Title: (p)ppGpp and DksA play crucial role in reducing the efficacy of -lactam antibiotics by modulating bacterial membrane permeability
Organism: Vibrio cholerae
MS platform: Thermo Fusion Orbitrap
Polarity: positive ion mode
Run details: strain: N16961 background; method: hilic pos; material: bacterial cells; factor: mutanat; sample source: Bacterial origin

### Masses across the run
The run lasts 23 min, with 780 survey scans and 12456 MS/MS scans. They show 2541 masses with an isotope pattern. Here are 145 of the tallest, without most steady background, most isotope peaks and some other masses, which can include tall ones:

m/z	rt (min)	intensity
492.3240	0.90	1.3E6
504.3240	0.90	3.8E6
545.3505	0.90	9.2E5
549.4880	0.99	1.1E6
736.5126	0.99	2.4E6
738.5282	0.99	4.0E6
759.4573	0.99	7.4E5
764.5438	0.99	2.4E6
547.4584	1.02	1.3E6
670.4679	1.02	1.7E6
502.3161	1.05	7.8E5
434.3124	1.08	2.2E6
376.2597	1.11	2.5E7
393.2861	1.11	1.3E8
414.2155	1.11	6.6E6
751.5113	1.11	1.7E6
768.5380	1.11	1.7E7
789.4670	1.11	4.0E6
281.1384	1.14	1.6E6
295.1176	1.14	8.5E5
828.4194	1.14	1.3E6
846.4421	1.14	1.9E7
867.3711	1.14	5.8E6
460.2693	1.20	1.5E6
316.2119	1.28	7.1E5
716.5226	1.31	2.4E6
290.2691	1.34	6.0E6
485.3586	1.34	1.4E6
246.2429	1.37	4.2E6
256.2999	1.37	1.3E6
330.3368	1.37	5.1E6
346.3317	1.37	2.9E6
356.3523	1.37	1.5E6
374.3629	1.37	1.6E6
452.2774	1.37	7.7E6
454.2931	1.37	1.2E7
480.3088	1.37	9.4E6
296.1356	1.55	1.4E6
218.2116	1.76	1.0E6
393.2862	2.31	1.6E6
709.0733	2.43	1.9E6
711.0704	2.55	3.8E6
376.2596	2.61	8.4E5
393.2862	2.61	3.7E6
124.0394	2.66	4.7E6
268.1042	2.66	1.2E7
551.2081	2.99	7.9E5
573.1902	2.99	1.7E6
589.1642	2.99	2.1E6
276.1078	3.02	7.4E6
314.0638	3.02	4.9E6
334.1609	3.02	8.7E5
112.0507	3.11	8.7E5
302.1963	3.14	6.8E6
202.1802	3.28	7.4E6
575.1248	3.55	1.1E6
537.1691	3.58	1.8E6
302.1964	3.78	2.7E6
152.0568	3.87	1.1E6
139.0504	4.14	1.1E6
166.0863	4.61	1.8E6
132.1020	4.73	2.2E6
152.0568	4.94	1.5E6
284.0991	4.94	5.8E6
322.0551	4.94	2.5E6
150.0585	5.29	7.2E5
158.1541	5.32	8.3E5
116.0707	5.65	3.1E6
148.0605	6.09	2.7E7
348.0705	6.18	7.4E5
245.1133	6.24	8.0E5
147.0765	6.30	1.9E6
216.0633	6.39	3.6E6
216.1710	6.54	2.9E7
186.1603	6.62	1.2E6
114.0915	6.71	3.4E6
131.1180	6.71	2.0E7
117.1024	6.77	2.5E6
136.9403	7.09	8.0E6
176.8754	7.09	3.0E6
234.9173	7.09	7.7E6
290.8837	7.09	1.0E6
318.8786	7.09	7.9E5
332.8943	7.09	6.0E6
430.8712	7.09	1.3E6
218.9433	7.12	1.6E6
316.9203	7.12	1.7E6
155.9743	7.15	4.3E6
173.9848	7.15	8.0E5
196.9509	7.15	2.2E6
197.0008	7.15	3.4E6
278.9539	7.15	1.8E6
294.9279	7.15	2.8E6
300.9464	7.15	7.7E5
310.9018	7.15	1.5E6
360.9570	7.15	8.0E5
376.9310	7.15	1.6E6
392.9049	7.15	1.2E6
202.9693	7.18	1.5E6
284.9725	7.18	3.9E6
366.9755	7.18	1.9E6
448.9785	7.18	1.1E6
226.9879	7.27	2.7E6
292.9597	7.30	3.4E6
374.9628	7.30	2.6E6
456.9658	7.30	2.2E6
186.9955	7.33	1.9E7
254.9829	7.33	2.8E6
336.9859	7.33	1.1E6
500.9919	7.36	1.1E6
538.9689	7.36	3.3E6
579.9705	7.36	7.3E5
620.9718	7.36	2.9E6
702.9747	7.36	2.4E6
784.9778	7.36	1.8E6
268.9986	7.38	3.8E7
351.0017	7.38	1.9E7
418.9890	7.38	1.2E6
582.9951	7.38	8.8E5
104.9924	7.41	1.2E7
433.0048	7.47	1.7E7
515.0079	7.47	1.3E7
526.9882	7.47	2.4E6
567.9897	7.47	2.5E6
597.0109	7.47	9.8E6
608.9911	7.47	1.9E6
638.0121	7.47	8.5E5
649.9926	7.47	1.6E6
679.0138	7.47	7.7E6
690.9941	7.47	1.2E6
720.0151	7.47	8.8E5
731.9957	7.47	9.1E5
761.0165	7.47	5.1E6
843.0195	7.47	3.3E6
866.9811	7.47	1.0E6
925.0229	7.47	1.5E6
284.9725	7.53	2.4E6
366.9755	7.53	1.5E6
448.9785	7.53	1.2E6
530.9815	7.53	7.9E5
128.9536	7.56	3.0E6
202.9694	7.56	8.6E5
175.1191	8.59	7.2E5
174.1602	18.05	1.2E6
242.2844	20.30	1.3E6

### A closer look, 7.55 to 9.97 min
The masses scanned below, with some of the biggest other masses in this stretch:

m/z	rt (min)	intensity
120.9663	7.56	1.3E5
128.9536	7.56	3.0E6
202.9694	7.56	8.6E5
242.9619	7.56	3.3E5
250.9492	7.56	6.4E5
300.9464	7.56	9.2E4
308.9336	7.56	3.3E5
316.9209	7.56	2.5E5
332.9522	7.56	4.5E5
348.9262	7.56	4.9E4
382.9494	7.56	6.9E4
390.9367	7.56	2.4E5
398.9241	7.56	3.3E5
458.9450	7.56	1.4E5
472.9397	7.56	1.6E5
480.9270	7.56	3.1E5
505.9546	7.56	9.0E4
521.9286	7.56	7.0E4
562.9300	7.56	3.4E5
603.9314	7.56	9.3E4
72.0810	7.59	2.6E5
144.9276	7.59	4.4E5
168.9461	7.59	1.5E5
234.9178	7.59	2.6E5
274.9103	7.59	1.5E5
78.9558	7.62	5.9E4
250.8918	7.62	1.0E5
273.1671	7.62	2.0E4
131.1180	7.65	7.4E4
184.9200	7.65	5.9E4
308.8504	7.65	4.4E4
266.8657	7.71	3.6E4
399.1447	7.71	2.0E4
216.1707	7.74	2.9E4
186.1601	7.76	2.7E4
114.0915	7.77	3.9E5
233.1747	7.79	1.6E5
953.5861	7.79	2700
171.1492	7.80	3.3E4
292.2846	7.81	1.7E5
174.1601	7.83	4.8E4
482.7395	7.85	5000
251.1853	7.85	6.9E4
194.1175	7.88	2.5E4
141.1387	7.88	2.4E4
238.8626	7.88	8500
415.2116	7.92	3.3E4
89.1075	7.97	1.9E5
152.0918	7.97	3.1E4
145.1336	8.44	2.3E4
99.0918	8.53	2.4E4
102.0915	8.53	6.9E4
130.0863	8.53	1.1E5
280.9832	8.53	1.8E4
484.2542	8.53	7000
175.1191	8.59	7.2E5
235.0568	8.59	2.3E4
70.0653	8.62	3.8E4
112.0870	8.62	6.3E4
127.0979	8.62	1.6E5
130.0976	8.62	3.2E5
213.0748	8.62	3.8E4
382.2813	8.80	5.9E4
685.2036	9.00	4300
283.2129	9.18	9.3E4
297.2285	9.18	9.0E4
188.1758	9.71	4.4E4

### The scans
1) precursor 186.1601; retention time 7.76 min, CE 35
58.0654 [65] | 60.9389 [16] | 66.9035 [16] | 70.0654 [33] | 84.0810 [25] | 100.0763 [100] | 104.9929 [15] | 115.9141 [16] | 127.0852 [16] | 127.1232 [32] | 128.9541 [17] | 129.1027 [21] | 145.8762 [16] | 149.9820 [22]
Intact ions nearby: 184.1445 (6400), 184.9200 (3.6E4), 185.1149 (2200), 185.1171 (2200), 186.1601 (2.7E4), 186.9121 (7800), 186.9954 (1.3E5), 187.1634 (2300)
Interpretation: Ion C9H20N3O+, likely [M+H]+ of C9H19N3O; structure open. (p = 0.73).
Assigned peaks:
  58.0654: C3H8N+
  70.0654: C4H8N+
  84.0810: C5H10N+
  100.0763: C5H10NO+ loss of C4H10N2
  127.1232: C7H15N2+ loss of C2H5NO
  129.1027: C6H13N2O+ loss of C3H7N

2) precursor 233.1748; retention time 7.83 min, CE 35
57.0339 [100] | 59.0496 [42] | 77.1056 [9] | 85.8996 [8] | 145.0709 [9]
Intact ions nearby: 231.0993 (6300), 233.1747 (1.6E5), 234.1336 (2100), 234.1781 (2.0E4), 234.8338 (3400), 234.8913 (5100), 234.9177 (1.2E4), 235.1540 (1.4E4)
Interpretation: Ion formula C12H25O4+; adduct and structure open. (p = 0.97).
Ranked candidates:
  7% 3-[3-(3-prop-2-enoxypropoxy)propoxy]propan-1-ol, C=CCOCCCOCCCOCCCO as [M+H]+
  6% Tetrapropylene glycol, CC(O)COC(C)COC(C)COC(C)CO as [M+H-H2O]+
  4% CC=COC(C)COCC(C)OCC(C)O as [M+H]+ (in silico)
  83% not listed
Assigned peaks:
  57.0339: C3H5O+
  59.0496: C3H7O+

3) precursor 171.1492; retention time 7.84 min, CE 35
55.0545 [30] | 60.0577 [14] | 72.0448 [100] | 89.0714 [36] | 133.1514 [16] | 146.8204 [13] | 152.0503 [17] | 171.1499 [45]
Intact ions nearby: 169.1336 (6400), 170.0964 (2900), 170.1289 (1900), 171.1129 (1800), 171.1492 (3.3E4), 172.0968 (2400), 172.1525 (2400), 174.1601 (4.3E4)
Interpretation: Ion C9H19N2O+, likely [M+H]+ of C9H18N2O; structure open. (p = 0.96).
Ranked candidates for C9H18N2O [M+H]+:
  28% 3-Cyclohexyl-1,1-dimethylurea, CN(C)C(=O)NC1CCCCC1
  4% N,N,4,4,6-pentamethyl-5,6-dihydro-1,3-oxazin-2-amine, CC1CC(C)(C)N=C(N(C)C)O1
  68% not listed
Assigned peaks:
  55.0545: C4H7+
  72.0448: C3H6NO+ loss of C6H13N
  89.0714: C3H9N2O+ loss of C6H10
  171.1499: C9H19N2O+ (precursor)

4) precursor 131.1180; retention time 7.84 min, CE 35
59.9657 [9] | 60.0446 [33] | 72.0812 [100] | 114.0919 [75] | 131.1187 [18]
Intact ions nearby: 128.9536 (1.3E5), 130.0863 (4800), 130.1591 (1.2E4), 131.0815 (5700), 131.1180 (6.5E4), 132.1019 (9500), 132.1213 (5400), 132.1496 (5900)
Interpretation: Ion C6H15N2O+, likely [M+H]+ of C6H14N2O; structure open. (p = 0.99). Likely class: Carboxylic acids and derivatives.
Assigned peaks:
  60.0446: C2H6NO+ loss of C4H9N
  72.0812: C4H10N+ loss of C2H5NO
  114.0919: C6H12NO+ loss of NH3
  131.1187: C6H15N2O+ (precursor)

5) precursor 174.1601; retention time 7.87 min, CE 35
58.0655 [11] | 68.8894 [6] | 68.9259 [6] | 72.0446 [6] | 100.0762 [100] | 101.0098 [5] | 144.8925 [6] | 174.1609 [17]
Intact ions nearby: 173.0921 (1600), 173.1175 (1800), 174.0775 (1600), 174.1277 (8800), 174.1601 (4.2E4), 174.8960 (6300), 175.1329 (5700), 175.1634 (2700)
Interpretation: Ion C8H20N3O+, likely [M+H]+ of C8H19N3O; structure open. (p = 0.97). Likely class: Carboxylic acids and derivatives.
Ranked candidates for C8H19N3O [M+H]+:
  63% N-[3-(3-aminopropylamino)propyl]acetamide, CC(=O)NCCCNCCCN
  37% not listed
Assigned peaks:
  58.0655: C3H8N+
  72.0446: C3H6NO+
  100.0762: C5H10NO+ loss of C3H10N2
  174.1609: C8H20N3O+ (precursor)

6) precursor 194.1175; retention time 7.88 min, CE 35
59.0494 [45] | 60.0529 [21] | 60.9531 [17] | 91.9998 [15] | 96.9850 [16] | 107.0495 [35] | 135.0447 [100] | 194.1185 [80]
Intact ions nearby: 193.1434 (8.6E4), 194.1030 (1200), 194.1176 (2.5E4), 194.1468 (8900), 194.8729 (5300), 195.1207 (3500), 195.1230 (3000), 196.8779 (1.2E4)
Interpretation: Ion formula C11H16NO2+; adduct and structure open. (p = 1.00).
Ranked candidates for C11H16NO2 [M]+:
  33% (4-carboxyphenyl)methyl-trimethylazanium, C[N+](C)(C)Cc1ccc(C(=O)O)cc1
  67% not listed
Assigned peaks:
  59.0494: C3H7O+
  107.0495: C7H7O+ loss of C4H9NO
  135.0447: C8H7O2+ loss of C3H9N
  194.1185: C11H16NO2+ (precursor)

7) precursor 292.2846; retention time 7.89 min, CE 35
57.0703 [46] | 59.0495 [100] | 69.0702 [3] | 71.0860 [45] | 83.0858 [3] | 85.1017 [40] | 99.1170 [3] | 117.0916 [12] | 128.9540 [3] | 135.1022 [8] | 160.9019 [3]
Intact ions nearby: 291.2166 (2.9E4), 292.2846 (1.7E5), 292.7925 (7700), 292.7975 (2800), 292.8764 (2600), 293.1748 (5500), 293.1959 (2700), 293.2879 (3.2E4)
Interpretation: Ion C16H38NO3+, likely [M+NH4]+ of C16H34O3; structure open. (p = 0.95).
Assigned peaks:
  57.0703: C4H9+
  59.0495: C3H7O+
  71.0860: C5H11+
  85.1017: C6H13+
  117.0916: C6H13O2+
  135.1022: C6H15O3+

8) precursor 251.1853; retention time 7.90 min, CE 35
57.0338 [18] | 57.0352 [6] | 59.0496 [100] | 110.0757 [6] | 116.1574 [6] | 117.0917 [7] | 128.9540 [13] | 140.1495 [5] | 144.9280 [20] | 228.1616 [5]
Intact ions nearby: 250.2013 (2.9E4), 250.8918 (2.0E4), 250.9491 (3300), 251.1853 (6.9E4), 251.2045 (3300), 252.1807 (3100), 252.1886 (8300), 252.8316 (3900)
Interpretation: Ion C12H27O5+, likely [M+H]+ of C12H26O5; structure open. (p = 0.96). Likely class: Organooxygen compounds.
Ranked candidates for C12H26O5 [M+H]+:
  45% Tetrapropylene glycol, CC(O)COC(C)COC(C)COC(C)CO
  7% CC(O)COC(C)COCC(C)OCC(C)O
  6% 3-[3-[3-(3-hydroxypropoxy)propoxy]propoxy]propan-1-ol, OCCCOCCCOCCCOCCCO
  42% not listed
Assigned peaks:
  57.0338: C3H5O+
  59.0496: C3H7O+
  117.0917: C6H13O2+

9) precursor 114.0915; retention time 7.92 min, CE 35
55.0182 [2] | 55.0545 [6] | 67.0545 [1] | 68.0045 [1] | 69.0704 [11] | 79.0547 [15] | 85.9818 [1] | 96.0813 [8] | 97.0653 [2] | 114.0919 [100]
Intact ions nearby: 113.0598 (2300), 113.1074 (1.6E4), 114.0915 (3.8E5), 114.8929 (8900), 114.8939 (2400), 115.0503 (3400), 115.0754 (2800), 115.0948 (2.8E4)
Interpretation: Ion formula C6H12NO+; adduct and structure open. (p = 1.00).
Assigned peaks:
  55.0182: C3H3O+ loss of C3H9N
  55.0545: C4H7+ loss of C2H5NO
  67.0545: C5H7+ loss of CH5NO
  69.0704: C5H9+ loss of CH3NO
  79.0547: C6H7+ loss of H2O + NH3
  96.0813: C6H10N+ loss of H2O
  97.0653: C6H9O+ loss of NH3
  114.0919: C6H12NO+ (precursor)

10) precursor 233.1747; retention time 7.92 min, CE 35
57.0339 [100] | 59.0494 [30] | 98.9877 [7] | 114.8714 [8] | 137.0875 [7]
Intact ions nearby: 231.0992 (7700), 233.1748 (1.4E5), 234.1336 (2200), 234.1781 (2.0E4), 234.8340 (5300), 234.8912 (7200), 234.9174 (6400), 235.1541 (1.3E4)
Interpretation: Ion formula C12H25O4+; adduct and structure open. (p = 0.92).
Ranked candidates:
  7% CC=COC(C)COCC(C)OCC(C)O as [M+H]+ (in silico)
  5% Tetrapropylene glycol, CC(O)COC(C)COC(C)COC(C)CO as [M+H-H2O]+
  88% not listed
Assigned peaks:
  57.0339: C3H5O+
  59.0494: C3H7O+

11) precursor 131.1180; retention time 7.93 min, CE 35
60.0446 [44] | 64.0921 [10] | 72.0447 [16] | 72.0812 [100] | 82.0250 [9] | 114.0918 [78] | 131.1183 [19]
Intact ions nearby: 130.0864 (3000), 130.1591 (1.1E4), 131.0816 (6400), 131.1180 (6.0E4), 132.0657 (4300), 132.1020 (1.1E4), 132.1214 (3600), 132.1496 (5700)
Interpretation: Ion C6H15N2O+, likely [M+H]+ of C6H14N2O; structure open. (p = 0.99). Likely class: Carboximidic acids and derivatives.
Ranked candidates for C6H14N2O [M+H]+:
  49% N-acetylputrescine, CC(=O)NCCCCN
  51% not listed
Assigned peaks:
  60.0446: C2H6NO+ loss of C4H9N
  72.0447: C3H6NO+ loss of C3H9N
  72.0812: C4H10N+ loss of C2H5NO
  114.0918: C6H12NO+ loss of NH3
  131.1183: C6H15N2O+ (precursor)

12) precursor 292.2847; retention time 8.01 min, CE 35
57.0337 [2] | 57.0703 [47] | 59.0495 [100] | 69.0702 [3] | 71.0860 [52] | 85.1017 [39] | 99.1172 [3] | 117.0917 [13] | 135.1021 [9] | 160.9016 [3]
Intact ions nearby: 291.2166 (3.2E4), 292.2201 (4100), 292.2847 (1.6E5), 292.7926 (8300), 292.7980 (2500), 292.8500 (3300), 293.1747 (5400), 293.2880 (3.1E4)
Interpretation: Ion C16H38NO3+, likely [M+NH4]+ of C16H34O3; structure open. (p = 0.95).
Assigned peaks:
  57.0703: C4H9+
  59.0495: C3H7O+
  71.0860: C5H11+
  85.1017: C6H13+
  117.0917: C6H13O2+
  135.1021: C6H15O3+

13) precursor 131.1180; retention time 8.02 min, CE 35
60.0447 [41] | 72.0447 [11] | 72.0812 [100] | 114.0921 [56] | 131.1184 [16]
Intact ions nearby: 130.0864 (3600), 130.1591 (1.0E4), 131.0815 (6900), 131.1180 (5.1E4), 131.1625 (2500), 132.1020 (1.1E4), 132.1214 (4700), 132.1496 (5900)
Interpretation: Ion C6H15N2O+, likely [M+H]+ of C6H14N2O; structure open. (p = 1.00). Likely class: Carboximidic acids and derivatives.
Ranked candidates for C6H14N2O [M+H]+:
  50% N-acetylputrescine, CC(=O)NCCCCN
  50% not listed
Assigned peaks:
  60.0447: C2H6NO+ loss of C4H9N
  72.0447: C3H6NO+ loss of C3H9N
  72.0812: C4H10N+ loss of C2H5NO
  114.0921: C6H12NO+ loss of NH3
  131.1184: C6H15N2O+ (precursor)

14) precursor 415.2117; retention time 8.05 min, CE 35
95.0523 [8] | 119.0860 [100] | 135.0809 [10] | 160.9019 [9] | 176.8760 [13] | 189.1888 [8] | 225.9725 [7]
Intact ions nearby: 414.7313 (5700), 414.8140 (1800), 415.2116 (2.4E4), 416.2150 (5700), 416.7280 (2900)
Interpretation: Ion formula C24H31O6+; adduct and structure open. (p = 0.95).
Ranked candidates:
  20% Dimethyldibenzylidene sorbitol, Cc1ccc(C2OC3COC(c4ccc(C)c(C)c4)OC3C(C(O)CO)O2)cc1C as [M+H]+
  14% CCc1ccc(C2OC3COC(c4ccc(CC)cc4)OC3C(C(O)CO)O2)cc1 as [M+H]+
  5% Schizandrin, COc1cc2c(c(OC)c1OC)-c1c(cc(OC)c(OC)c1OC)CC(C)(O)C(C)C2 as [M+H-H2O]+
  61% not listed
Assigned peaks:
  119.0860: C9H11+
  135.0809: C9H11O+

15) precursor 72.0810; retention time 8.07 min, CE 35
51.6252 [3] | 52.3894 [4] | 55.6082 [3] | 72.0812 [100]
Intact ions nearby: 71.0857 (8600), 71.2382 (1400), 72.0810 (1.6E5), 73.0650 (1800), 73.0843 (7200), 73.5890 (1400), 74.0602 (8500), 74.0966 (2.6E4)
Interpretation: Ion formula C4H10N+; adduct and structure open. This ion alone may not settle the call.

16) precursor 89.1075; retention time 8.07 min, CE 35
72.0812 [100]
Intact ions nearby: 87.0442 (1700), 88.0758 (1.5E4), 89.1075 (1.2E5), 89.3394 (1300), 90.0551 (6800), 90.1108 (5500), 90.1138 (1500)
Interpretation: [M+H]+ of C4H12N2, probably Putrescine, NCCCCN. (p = 0.76). Likely class: Organonitrogen compounds.
Ranked candidates for C4H12N2 [M+H]+:
  76% Putrescine, NCCCCN
  24% not listed
Assigned peaks:
  72.0812: C4H10N+ loss of NH3

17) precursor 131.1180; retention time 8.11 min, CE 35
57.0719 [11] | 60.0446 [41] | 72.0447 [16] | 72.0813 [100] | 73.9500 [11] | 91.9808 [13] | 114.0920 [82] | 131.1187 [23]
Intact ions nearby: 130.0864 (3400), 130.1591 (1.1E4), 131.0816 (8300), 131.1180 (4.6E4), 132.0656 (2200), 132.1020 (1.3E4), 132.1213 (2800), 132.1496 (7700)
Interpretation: Ion C6H15N2O+, likely [M+H]+ of C6H14N2O; structure open. (p = 0.98). Likely class: Carboximidic acids and derivatives.
Ranked candidates for C6H14N2O [M+H]+:
  49% N-acetylputrescine, CC(=O)NCCCCN
  51% not listed
Assigned peaks:
  60.0446: C2H6NO+ loss of C4H9N
  72.0447: C3H6NO+ loss of C3H9N
  72.0813: C4H10N+ loss of C2H5NO
  114.0920: C6H12NO+ loss of NH3
  131.1187: C6H15N2O+ (precursor)

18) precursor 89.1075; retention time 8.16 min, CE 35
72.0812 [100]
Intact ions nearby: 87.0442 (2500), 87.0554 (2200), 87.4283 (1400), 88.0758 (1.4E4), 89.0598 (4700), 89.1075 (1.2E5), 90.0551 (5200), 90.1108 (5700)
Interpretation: Ion C4H13N2+, likely [M+H]+ of C4H12N2; structure open. (p = 0.78). Likely class: Organonitrogen compounds. This scan alone may not settle the call.
Ranked candidates for C4H12N2 [M+H]+:
  33% Putrescine, NCCCCN
  5% 1,1-Dimethylethylenediamine, CN(C)CCN
  62% not listed
Assigned peaks:
  72.0812: C4H10N+ loss of NH3

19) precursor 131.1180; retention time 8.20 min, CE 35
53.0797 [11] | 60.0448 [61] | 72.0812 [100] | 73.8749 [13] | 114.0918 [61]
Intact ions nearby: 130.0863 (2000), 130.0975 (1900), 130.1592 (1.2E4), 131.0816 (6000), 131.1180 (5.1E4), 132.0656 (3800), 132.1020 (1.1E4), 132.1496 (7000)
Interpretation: Ion C6H15N2O+, likely [M+H]+ of C6H14N2O; structure open. (p = 0.99). Likely class: Carboxylic acids and derivatives.
Assigned peaks:
  60.0448: C2H6NO+ loss of C4H9N
  72.0812: C4H10N+ loss of C2H5NO
  114.0918: C6H12NO+ loss of NH3

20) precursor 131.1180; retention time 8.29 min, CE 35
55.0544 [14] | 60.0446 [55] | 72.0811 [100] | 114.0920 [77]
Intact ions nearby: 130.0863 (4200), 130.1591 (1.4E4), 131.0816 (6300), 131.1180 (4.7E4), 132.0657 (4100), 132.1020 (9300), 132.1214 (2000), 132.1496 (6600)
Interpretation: Ion C6H15N2O+, likely [M+H]+ of C6H14N2O; structure open. (p = 0.99). Likely class: Carboxylic acids and derivatives.
Assigned peaks:
  55.0544: C4H7+ loss of C2H8N2O
  60.0446: C2H6NO+ loss of C4H9N
  72.0811: C4H10N+ loss of C2H5NO
  114.0920: C6H12NO+ loss of NH3

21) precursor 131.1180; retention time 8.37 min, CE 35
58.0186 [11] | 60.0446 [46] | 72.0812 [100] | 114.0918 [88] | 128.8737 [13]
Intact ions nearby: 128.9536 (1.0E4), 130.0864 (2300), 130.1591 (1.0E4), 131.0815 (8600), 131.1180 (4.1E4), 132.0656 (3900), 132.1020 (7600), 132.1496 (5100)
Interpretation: Ion C6H15N2O+, likely [M+H]+ of C6H14N2O; structure open. (p = 0.99). Likely class: Carboxylic acids and derivatives.
Assigned peaks:
  60.0446: C2H6NO+ loss of C4H9N
  72.0812: C4H10N+ loss of C2H5NO
  114.0918: C6H12NO+ loss of NH3

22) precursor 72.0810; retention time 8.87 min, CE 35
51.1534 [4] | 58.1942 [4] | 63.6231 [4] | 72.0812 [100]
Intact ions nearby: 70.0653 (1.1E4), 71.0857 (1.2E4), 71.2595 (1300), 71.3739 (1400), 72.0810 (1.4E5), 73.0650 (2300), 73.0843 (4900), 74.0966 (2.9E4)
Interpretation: Best ion formula, uncertain: C4H10N+. This ion alone may not settle the call.

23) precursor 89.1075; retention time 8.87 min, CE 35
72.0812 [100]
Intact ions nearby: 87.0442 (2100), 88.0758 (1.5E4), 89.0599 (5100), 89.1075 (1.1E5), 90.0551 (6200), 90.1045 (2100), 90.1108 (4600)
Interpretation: [M+H]+ of C4H12N2, probably Putrescine, NCCCCN. (p = 0.76). Likely class: Organonitrogen compounds.
Ranked candidates for C4H12N2 [M+H]+:
  76% Putrescine, NCCCCN
  24% not listed
Assigned peaks:
  72.0812: C4H10N+ loss of NH3

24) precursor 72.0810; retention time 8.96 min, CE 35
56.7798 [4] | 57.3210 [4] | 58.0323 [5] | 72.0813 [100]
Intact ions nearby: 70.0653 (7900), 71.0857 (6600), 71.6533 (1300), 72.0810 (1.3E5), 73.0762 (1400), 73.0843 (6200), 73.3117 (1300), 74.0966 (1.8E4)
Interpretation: Ion formula C4H10N+; adduct and structure open. Possibly formed in the source.

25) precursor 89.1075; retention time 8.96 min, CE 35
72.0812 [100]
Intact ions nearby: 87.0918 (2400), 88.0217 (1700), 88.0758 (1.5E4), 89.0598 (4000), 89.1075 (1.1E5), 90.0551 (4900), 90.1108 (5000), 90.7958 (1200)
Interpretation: Ion C4H13N2+, likely [M+H]+ of C4H12N2; structure open. (p = 0.78). Likely class: Organonitrogen compounds. This scan alone may not settle the call.
Ranked candidates for C4H12N2 [M+H]+:
  33% Putrescine, NCCCCN
  5% N-Ethylethylenediamine, CCNCCN
  62% not listed
Assigned peaks:
  72.0812: C4H10N+ loss of NH3

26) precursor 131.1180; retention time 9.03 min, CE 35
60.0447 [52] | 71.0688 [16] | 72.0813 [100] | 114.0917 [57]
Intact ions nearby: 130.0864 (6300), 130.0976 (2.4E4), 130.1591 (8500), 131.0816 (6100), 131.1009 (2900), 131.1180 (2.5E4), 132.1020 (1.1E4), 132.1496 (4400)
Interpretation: Ion C6H15N2O+, likely [M+H]+ of C6H14N2O; structure open. (p = 0.98). Likely class: Carboximidic acids and derivatives.
Ranked candidates for C6H14N2O [M+H]+:
  49% N-acetylputrescine, CC(=O)NCCCCN
  51% not listed
Assigned peaks:
  60.0447: C2H6NO+ loss of C4H9N
  72.0813: C4H10N+ loss of C2H5NO
  114.0917: C6H12NO+ loss of NH3

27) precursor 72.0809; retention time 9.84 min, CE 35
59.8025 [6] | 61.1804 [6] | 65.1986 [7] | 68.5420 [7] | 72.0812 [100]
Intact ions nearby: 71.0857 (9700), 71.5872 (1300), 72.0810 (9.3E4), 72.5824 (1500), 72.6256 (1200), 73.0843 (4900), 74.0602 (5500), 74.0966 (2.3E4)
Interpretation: Ion formula C4H10N+; adduct and structure open. Possibly formed in the source.

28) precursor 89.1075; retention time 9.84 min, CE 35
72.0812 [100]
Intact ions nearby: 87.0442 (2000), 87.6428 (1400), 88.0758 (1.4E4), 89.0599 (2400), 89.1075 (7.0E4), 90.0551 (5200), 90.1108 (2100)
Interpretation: Ion C4H13N2+, likely [M+H]+ of C4H12N2; structure open. (p = 0.80). Likely class: Organonitrogen compounds. This scan alone may not settle the call.
Assigned peaks:
  72.0812: C4H10N+ loss of NH3

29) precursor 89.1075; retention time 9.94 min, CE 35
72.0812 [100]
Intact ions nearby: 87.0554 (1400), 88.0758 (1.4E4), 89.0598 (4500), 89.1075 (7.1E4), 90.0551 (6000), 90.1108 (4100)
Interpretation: [M+H]+ of C4H12N2, probably Putrescine, NCCCCN. (p = 0.85). Likely class: Organonitrogen compounds. This scan alone may not settle the call.
Ranked candidates for C4H12N2 [M+H]+:
  85% Putrescine, NCCCCN
  15% not listed
Assigned peaks:
  72.0812: C4H10N+ loss of NH3

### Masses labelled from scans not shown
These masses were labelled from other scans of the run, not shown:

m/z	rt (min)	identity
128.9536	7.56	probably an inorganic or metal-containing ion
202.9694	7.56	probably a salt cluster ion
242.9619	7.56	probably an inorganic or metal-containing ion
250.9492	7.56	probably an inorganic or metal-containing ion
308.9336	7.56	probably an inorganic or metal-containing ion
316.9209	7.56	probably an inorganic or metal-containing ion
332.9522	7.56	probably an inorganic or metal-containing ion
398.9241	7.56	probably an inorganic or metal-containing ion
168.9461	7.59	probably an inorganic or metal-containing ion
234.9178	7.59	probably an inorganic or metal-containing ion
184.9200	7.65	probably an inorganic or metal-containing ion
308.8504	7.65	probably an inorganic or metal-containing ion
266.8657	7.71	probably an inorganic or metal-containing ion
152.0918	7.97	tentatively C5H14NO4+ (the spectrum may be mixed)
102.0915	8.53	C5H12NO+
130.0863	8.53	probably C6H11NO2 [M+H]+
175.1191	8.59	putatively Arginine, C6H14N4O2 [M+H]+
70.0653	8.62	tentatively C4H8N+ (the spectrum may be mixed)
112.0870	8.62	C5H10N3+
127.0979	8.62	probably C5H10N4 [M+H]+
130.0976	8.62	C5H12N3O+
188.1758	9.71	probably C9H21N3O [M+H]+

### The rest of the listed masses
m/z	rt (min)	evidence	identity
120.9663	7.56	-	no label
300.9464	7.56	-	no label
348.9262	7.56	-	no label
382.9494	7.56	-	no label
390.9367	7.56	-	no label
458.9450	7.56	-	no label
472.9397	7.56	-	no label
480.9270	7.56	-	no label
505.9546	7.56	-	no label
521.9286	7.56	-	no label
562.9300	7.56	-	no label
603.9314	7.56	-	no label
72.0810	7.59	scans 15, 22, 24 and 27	probably C4H10N+
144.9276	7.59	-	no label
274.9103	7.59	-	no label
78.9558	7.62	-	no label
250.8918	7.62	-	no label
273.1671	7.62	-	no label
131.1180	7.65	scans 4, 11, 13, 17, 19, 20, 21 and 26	probably C6H14N2O [M+H]+
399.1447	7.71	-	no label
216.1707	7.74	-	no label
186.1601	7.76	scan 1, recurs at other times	probably C9H19N3O [M+H]+ (perhaps background, or a peak's tail)
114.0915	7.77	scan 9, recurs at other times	C6H12NO+ (perhaps background, or a peak's tail)
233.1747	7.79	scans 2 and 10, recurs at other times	C12H25O4+ (perhaps background, or a peak's tail)
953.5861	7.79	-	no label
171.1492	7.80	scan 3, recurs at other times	probably C9H18N2O [M+H]+ (perhaps background, or a peak's tail)
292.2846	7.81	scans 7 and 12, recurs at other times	probably C16H34O3 [M+NH4]+ (perhaps background, or a peak's tail)
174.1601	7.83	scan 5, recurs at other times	probably C8H19N3O [M+H]+ (perhaps background, or a peak's tail)
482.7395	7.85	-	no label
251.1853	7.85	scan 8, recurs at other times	probably C12H26O5 [M+H]+ (perhaps background, or a peak's tail)
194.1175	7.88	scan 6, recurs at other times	C11H16NO2+ (perhaps background, or a peak's tail)
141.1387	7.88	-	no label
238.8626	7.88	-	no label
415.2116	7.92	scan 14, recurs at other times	C24H31O6+ (perhaps background, or a peak's tail)
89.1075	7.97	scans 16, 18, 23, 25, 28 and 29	likely Putrescine, C4H12N2 [M+H]+
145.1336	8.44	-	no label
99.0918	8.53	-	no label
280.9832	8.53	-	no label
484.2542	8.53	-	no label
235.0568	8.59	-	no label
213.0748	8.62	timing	probably [M+K]+ of the molecule that gives 175.1191 (putatively Arginine)
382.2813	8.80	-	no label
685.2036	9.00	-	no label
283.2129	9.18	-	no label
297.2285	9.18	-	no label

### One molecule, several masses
- At 8.59 min, 2 masses probably come from one molecule, putatively Arginine (C6H14N4O2): 175.1191 [M+H]+ and 213.0748 [M+K]+.